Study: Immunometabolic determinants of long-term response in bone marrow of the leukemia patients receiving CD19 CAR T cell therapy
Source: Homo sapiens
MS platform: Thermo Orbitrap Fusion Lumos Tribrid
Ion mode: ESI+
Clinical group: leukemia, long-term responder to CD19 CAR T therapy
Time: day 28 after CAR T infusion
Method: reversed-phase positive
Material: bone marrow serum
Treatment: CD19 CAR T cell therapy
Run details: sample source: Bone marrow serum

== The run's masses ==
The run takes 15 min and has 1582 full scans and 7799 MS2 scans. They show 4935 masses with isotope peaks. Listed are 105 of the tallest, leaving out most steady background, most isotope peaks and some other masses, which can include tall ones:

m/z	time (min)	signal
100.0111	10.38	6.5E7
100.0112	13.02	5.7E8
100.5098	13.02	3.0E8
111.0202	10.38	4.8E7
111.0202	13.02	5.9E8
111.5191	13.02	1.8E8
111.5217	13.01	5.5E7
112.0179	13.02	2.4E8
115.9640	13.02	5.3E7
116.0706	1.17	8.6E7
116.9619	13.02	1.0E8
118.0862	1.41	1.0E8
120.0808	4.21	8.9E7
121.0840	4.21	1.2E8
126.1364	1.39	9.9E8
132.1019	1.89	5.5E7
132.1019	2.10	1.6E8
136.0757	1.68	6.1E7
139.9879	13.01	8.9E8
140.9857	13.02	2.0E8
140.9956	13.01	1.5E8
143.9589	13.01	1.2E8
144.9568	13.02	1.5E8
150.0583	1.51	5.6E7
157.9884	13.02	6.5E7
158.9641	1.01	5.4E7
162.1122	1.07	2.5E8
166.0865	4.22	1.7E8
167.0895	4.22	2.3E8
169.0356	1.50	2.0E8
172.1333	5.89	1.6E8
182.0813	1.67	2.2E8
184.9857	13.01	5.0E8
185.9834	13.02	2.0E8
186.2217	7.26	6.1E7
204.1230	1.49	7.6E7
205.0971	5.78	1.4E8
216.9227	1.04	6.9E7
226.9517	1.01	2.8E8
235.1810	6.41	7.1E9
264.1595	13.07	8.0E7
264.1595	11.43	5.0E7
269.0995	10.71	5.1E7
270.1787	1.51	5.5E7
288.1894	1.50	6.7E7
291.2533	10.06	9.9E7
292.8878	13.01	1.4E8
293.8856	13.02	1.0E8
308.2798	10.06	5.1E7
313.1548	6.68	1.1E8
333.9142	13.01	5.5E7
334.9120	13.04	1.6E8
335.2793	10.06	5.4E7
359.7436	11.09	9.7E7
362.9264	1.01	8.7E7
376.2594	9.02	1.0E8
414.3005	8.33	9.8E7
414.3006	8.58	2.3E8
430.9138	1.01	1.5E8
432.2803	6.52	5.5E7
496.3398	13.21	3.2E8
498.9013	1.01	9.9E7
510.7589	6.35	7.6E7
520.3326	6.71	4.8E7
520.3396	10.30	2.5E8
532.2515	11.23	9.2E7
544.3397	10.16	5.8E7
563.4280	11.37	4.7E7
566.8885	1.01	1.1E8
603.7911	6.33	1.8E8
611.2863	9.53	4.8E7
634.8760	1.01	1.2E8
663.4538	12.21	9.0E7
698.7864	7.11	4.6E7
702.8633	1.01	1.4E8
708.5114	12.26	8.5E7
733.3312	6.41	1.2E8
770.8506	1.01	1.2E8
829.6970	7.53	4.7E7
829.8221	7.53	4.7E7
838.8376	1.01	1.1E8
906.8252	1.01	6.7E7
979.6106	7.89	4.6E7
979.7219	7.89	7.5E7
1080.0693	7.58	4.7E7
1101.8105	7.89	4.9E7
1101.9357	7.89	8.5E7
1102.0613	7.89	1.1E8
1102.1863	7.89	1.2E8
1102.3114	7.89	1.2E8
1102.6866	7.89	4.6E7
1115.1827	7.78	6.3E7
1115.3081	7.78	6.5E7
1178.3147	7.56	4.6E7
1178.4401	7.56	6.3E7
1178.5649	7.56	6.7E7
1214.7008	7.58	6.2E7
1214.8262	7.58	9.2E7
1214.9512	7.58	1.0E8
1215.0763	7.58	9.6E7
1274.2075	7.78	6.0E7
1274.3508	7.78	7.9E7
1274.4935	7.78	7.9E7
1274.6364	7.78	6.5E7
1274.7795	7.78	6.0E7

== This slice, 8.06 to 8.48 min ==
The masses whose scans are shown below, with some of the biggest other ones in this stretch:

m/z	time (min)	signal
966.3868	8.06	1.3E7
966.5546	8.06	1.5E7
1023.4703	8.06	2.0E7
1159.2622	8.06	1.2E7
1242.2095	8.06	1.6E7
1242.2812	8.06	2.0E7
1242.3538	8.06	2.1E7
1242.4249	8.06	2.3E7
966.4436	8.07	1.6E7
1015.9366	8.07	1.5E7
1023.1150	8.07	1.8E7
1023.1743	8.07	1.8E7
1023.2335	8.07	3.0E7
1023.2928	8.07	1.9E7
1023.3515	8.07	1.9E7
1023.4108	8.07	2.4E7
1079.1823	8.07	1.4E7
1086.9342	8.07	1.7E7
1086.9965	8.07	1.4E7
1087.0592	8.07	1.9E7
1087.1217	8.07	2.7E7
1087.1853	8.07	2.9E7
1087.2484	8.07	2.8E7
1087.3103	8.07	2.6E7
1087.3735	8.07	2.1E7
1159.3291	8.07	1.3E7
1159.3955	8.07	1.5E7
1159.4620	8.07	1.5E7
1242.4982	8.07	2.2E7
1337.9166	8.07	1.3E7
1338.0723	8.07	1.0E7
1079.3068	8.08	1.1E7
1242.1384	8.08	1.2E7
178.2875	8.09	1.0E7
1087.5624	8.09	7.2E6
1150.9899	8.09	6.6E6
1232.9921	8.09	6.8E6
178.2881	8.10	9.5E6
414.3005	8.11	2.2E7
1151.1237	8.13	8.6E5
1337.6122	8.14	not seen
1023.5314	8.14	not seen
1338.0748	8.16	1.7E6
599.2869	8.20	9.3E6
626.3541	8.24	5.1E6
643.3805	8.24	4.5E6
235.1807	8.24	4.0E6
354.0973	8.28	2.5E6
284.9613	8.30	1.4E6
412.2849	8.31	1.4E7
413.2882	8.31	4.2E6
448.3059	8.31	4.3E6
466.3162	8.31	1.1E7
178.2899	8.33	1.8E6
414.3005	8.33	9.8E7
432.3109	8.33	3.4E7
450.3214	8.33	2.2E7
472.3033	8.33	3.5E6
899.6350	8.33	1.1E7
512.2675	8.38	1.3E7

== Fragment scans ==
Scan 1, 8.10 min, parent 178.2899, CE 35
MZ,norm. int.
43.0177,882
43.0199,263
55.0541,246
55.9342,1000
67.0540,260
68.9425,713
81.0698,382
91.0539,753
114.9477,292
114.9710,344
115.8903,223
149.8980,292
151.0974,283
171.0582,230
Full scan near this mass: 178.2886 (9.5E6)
No formula scored well. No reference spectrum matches.

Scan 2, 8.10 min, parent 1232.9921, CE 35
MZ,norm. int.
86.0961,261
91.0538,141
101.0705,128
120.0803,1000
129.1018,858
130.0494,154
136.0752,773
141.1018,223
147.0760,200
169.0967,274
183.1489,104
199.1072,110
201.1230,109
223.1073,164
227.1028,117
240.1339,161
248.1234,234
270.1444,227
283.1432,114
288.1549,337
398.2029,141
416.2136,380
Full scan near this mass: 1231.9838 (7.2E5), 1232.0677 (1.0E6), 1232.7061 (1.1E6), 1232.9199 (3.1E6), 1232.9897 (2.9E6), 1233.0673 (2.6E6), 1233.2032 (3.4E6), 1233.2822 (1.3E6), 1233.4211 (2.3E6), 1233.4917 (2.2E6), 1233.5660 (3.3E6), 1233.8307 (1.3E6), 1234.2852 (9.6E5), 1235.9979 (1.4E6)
Reads as multiply charged ion. This ion alone may not settle the call. Confidence 0.90. The spectrum may be mixed.

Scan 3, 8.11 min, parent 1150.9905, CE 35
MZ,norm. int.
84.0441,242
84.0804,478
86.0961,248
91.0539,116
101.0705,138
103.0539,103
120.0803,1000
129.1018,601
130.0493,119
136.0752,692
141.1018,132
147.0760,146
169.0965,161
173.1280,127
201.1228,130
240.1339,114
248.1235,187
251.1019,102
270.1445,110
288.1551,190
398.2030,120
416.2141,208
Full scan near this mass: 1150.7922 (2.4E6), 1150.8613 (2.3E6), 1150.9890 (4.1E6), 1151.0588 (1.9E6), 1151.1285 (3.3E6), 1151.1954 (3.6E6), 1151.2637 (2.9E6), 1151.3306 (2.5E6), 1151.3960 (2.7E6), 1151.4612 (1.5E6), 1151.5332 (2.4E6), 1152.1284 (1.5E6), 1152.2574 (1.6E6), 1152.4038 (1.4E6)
Fragments with one fitting formula: 136.0752 C8H10NO+, 129.1018 C6H13N2O+, 120.0803 C8H10N+, 86.0961 C5H12N+, 84.0804 C5H10N+. No formula scored well. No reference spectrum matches. The spectrum may be mixed.

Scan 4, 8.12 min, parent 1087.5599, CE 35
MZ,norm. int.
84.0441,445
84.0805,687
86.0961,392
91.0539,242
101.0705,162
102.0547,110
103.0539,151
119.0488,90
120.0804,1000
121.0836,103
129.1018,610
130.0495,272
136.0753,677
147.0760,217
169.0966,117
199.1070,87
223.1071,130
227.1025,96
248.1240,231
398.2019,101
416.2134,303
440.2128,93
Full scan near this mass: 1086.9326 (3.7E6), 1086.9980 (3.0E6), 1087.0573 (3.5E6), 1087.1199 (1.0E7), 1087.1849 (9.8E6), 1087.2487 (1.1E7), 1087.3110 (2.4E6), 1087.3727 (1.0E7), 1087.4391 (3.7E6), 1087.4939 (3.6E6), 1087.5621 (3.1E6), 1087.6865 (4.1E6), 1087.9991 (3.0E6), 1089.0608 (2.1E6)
Fragments with one fitting formula: 136.0753 C8H10NO+, 129.1018 C6H13N2O+, 120.0804 C8H10N+, 84.0805 C5H10N+, 84.0441 C4H6NO+. No formula scored well. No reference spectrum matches. The spectrum may be mixed.

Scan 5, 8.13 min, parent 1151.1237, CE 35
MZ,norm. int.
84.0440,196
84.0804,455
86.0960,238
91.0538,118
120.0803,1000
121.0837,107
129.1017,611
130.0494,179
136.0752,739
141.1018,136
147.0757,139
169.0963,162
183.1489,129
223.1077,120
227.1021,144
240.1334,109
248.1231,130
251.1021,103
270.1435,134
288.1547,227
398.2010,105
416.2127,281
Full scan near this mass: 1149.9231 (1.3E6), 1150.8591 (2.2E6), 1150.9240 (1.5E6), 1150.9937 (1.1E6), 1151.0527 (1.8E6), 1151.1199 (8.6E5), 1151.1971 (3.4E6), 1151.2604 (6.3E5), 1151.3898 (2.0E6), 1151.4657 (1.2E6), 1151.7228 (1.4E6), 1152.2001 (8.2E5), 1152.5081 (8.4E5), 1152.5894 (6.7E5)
Fragments with one fitting formula: 136.0752 C8H10NO+, 129.1017 C6H13N2O+, 120.0803 C8H10N+, 86.0960 C5H12N+, 84.0804 C5H10N+. No formula scored well. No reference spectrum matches. The spectrum may be mixed.

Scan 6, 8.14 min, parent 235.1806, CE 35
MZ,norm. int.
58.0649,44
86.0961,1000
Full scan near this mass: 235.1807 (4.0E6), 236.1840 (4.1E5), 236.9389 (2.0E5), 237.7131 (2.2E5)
Fragment formulas: 86.0961 C5H12N+, 58.0649 C3H8N+. Ion C14H23N2O+, likely [M+H]+ of C14H22N2O; structure open. Confidence 0.99.

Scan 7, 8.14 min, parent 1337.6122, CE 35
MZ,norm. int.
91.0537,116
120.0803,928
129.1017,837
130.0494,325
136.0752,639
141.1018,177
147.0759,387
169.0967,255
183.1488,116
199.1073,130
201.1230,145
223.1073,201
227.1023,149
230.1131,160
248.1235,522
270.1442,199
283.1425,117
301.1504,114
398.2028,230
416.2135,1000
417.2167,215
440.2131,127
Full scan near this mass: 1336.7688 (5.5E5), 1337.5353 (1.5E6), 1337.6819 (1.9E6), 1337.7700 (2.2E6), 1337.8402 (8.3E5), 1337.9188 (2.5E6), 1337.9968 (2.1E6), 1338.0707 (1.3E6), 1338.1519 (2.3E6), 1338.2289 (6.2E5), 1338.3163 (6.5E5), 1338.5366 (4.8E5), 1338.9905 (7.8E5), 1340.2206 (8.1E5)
Fragments with one fitting formula: 147.0759 C5H11N2O3+, 136.0752 C8H10NO+, 130.0494 C5H8NO3+, 129.1017 C6H13N2O+, 120.0803 C8H10N+. No formula scored well. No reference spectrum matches.

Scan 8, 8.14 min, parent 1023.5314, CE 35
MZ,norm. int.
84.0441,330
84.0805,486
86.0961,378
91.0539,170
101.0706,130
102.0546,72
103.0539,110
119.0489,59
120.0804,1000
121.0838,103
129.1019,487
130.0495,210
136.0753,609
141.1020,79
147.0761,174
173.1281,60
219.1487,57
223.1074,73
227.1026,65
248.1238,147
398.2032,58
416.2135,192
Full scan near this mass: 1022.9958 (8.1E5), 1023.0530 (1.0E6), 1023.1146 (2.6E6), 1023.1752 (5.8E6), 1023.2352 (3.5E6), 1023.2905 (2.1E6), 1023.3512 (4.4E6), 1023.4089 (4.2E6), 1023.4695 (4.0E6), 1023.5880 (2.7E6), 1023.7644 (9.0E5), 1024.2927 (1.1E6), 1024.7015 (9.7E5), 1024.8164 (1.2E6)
Fragments with one fitting formula: 136.0753 C8H10NO+, 129.1019 C6H13N2O+, 120.0804 C8H10N+, 86.0961 C5H12N+, 84.0805 C5H10N+. No formula scored well. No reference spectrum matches.

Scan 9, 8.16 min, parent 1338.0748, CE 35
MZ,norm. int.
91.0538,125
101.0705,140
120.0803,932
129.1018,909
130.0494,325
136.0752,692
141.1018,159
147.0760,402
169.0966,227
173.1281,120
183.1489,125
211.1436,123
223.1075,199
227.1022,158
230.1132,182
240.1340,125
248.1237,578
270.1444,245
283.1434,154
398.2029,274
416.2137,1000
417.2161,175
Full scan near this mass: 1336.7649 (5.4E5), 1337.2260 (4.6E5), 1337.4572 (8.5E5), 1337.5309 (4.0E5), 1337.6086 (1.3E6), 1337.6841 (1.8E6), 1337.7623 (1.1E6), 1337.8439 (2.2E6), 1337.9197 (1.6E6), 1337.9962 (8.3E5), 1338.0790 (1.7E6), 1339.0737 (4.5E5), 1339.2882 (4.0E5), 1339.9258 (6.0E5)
Fragments with one fitting formula: 147.0760 C5H11N2O3+, 136.0752 C8H10NO+, 130.0494 C5H8NO3+, 129.1018 C6H13N2O+, 120.0803 C8H10N+. No formula scored well. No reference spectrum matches. The spectrum may be mixed.

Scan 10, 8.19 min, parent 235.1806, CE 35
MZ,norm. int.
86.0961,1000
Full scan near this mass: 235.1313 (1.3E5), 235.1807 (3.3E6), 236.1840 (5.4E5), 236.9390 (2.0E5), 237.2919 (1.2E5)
Ion C14H23N2O+, likely [M+H]+ of C14H22N2O; structure open. Confidence 0.99.

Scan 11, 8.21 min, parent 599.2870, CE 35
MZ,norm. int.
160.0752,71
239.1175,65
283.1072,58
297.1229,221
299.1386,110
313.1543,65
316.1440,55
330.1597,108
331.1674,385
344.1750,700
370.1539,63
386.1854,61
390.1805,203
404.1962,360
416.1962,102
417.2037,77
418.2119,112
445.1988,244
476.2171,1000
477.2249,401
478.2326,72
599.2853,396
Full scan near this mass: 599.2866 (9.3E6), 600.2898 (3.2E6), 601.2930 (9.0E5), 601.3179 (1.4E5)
Ion C34H39N4O6+, likely [M+H]+ of C34H38N4O6; structure open. Confidence 0.88. Class: Tetrapyrroles and derivatives.

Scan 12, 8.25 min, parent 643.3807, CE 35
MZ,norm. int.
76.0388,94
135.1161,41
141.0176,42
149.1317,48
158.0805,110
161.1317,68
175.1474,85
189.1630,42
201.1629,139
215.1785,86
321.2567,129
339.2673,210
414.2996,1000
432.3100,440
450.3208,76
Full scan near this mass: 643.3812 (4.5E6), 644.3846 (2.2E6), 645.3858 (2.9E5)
Fragment formulas: 432.3100 C26H42NO4+, 414.2996 C26H40NO3+, 339.2673 C24H35O+. Ion C32H55N2O11+, likely [M+NH4]+ of C32H51NO11; structure open. Confidence 0.92. Class: Steroids and steroid derivatives.

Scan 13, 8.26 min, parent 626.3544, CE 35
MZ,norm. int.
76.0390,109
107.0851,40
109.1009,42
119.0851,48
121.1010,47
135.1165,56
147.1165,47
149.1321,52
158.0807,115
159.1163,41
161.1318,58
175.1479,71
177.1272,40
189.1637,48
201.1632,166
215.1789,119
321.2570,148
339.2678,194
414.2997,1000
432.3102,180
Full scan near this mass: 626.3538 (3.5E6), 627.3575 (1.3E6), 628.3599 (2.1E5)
Appears at about the same time as scan 12, and the two masses fit one molecule, C32H51NO11, as [M+NH4]+ there and [M+H]+ here. So this ion is probably C32H52NO11+.
Chance of each structure for C32H51NO11 [M+H]+:
Glycochenodeoxycholic acid 3-glucuronide, CC(CCC(=O)NCC(=O)O)C1CCC2C3C(O)CC4CC(OC5OC(C(=O)O)C(O)C(O)C5O)CCC4(C)C3CCC12C (0.17)
CC(CCC(=O)NCC(=O)O)C1CCC2C3CCC4CC(OC5OC(C(=O)O)C(O)C(O)C5O)CCC4(C)C3CC(O)C12C (in silico) (0.12)
none of these (0.71)

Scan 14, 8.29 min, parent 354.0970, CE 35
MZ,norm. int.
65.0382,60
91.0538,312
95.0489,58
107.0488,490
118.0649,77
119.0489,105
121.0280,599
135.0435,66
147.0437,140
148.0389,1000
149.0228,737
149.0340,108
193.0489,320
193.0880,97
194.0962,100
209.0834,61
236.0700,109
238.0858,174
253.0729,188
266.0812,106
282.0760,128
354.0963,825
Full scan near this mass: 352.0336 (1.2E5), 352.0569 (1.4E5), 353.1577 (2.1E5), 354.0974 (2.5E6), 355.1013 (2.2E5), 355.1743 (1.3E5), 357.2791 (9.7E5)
Peaks explained: 149.0228 C8H5O3+, 148.0389 C8H6NO2+. Best ion formula, uncertain: C19H16NO6+. Confidence 0.59.

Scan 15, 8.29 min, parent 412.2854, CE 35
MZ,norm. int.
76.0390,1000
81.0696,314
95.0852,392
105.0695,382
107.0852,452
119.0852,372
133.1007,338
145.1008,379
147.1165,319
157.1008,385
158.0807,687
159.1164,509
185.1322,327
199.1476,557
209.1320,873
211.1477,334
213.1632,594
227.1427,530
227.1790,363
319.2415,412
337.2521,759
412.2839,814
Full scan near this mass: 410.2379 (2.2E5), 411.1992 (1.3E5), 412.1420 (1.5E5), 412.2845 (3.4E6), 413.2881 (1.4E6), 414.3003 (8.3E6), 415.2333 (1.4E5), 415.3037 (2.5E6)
Mass differences fit C2H5NO2 to 337.2521. Assigned product ions: 337.2521 C24H33O+, 209.1320 C16H17+, 76.0390 C2H6NO2+. Ion C26H38NO3+, likely [M+H-2H2O]+ of C26H41NO5; structure open. Confidence 0.90. Class: Steroids and steroid derivatives.

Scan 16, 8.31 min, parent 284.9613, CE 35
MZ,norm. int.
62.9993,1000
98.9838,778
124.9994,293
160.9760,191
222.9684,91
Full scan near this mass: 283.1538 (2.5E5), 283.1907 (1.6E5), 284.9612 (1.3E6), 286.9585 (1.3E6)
[M+H]+, C6H12Cl3O4P, O=P(OCCCl)(OCCCl)OCCCl, Tris(2-chloroethyl) phosphate [level 2]. (Organic phosphoric acids and derivatives)

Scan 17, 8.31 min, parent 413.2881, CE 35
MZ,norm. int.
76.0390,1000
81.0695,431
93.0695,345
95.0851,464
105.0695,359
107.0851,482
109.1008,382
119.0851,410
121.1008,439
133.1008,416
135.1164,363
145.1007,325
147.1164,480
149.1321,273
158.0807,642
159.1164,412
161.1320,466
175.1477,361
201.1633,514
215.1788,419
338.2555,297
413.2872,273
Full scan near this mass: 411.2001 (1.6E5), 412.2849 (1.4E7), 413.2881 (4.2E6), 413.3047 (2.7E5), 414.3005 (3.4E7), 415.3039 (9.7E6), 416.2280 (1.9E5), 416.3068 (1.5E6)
Composition C23H41O6+; not identified further. May be an in-source fragment. Confidence 0.94.

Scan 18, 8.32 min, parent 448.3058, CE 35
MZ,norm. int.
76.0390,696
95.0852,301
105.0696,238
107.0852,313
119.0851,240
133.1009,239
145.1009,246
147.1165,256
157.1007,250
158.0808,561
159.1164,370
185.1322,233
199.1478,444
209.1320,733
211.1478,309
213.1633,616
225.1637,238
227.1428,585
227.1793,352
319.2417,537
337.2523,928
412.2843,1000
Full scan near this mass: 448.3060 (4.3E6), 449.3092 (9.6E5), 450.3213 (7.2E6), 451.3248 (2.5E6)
Appears at about the same time as scan 15, and the two masses fit one molecule, C26H41NO5, as [M+H-2H2O]+ there and [M+H]+ here. Going by this scan only: The precursor loses H4O2 (two waters) to 412.2843. [M+H-H2O]+, C26H43NO6, CC(CCC(=O)NCC(=O)O)C1CCC2C3C(O)CC4CC(O)CCC4(C)C3CC(O)C12C, glycocholic acid [level 2]. Class: Steroids and steroid derivatives.

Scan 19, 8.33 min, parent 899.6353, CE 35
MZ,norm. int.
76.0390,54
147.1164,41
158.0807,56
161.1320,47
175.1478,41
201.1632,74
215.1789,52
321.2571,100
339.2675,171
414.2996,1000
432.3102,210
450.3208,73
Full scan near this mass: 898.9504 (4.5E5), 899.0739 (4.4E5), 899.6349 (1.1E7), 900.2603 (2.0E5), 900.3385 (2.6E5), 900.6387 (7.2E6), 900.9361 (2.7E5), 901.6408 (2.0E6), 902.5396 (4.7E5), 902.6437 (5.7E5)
Fragment formulas: 432.3102 C26H42NO4+, 414.2996 C26H40NO3+, 339.2675 C24H35O+, 321.2571 C24H33+. Composition C52H87N2O10+; not identified further. Confidence 1.00. Class: Steroids and steroid derivatives.

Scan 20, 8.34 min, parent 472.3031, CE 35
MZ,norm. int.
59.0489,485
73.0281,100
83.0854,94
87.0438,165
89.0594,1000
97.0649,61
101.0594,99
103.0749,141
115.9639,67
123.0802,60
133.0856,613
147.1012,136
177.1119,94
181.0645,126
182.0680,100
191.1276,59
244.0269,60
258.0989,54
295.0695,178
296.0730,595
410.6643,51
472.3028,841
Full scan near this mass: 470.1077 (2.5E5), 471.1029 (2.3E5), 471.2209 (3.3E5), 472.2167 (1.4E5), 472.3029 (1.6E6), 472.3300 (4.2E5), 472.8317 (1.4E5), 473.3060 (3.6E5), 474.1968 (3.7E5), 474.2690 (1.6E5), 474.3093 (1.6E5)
Glycoursodeoxycholic acid, CC(CCC(=O)NCC(=O)O)C1CCC2C3C(O)CC4CC(O)CCC4(C)C3CCC12C or a close isomer (C26H43NO5, [M+Na]+). Confidence 0.92. Class: Steroids and steroid derivatives. This ion alone may not settle the call.

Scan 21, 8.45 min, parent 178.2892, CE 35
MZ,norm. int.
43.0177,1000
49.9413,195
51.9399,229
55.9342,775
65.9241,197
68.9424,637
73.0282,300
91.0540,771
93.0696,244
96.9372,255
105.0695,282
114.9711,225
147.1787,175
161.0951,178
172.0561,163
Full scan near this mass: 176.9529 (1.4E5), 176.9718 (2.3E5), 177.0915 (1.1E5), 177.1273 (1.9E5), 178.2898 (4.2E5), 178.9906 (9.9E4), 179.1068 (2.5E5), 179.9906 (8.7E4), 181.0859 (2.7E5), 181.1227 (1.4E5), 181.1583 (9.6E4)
No formula scored well. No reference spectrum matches.

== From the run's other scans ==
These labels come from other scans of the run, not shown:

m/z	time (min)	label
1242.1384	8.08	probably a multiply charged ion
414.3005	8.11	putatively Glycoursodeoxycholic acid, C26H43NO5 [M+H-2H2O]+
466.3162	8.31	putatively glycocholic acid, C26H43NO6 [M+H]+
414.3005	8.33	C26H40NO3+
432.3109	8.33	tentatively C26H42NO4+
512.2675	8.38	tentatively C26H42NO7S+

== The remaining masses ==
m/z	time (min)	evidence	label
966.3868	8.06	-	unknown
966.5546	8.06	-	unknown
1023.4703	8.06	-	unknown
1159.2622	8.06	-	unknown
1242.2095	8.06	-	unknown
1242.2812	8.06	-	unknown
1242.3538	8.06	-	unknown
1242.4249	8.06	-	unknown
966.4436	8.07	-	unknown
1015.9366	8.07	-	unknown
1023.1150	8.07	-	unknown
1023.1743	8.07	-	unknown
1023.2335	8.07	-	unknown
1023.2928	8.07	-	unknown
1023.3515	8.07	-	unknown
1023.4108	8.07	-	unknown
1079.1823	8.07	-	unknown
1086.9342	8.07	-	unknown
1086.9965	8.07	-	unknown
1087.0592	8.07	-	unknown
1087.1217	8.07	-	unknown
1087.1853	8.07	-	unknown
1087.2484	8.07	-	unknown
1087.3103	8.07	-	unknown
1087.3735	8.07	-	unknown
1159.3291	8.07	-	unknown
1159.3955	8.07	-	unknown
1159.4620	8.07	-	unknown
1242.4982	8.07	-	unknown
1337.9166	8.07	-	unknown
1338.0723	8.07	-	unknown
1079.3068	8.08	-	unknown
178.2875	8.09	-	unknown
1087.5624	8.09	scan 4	unknown
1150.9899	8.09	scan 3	unknown
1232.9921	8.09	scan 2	probably a multiply charged ion
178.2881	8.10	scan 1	unknown
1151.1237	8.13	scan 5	unknown
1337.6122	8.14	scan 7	unknown
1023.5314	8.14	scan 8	unknown
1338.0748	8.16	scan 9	unknown
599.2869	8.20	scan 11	probably C34H38N4O6 [M+H]+
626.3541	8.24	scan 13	probably C32H51NO11 [M+H]+
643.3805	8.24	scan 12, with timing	probably [M+NH4]+ of the molecule that gives 626.3541 (C32H51NO11)
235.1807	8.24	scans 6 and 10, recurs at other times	probably C14H22N2O [M+H]+ (perhaps background, or a peak's tail)
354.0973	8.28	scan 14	tentatively C19H16NO6+
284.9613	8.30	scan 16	putatively Tris(2-chloroethyl) phosphate, C6H12Cl3O4P [M+H]+, usually a lab contaminant
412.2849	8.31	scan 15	probably C26H41NO5 [M+H-2H2O]+
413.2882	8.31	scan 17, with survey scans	probably an isotope peak of 412.2849, and not the ion that its scan alone suggests
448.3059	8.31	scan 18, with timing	probably [M+H-H2O]+ of the molecule that gives 466.3162 (putatively glycocholic acid)
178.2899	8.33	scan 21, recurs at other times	unknown (perhaps background, or a peak's tail)
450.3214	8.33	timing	probably [M+H]+ of the molecule that gives 472.3033 (likely Glycoursodeoxycholic acid or an isomer)
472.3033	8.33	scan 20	likely Glycoursodeoxycholic acid or an isomer, C26H43NO5 [M+Na]+
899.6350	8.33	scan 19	C52H87N2O10+

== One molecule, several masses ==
- At 8.24 min, 2 masses probably come from one molecule, C32H51NO11: 626.3541 [M+H]+ and 643.3805 [M+NH4]+.
- At 8.31 min, 2 masses probably come from one molecule, putatively glycocholic acid (C26H43NO6): 466.3162 [M+H]+ and 448.3059 [M+H-H2O]+.
- At 8.33 min, 2 masses probably come from one molecule, likely Glycoursodeoxycholic acid or an isomer (C26H43NO5): 472.3033 [M+Na]+ and 450.3214 [M+H]+.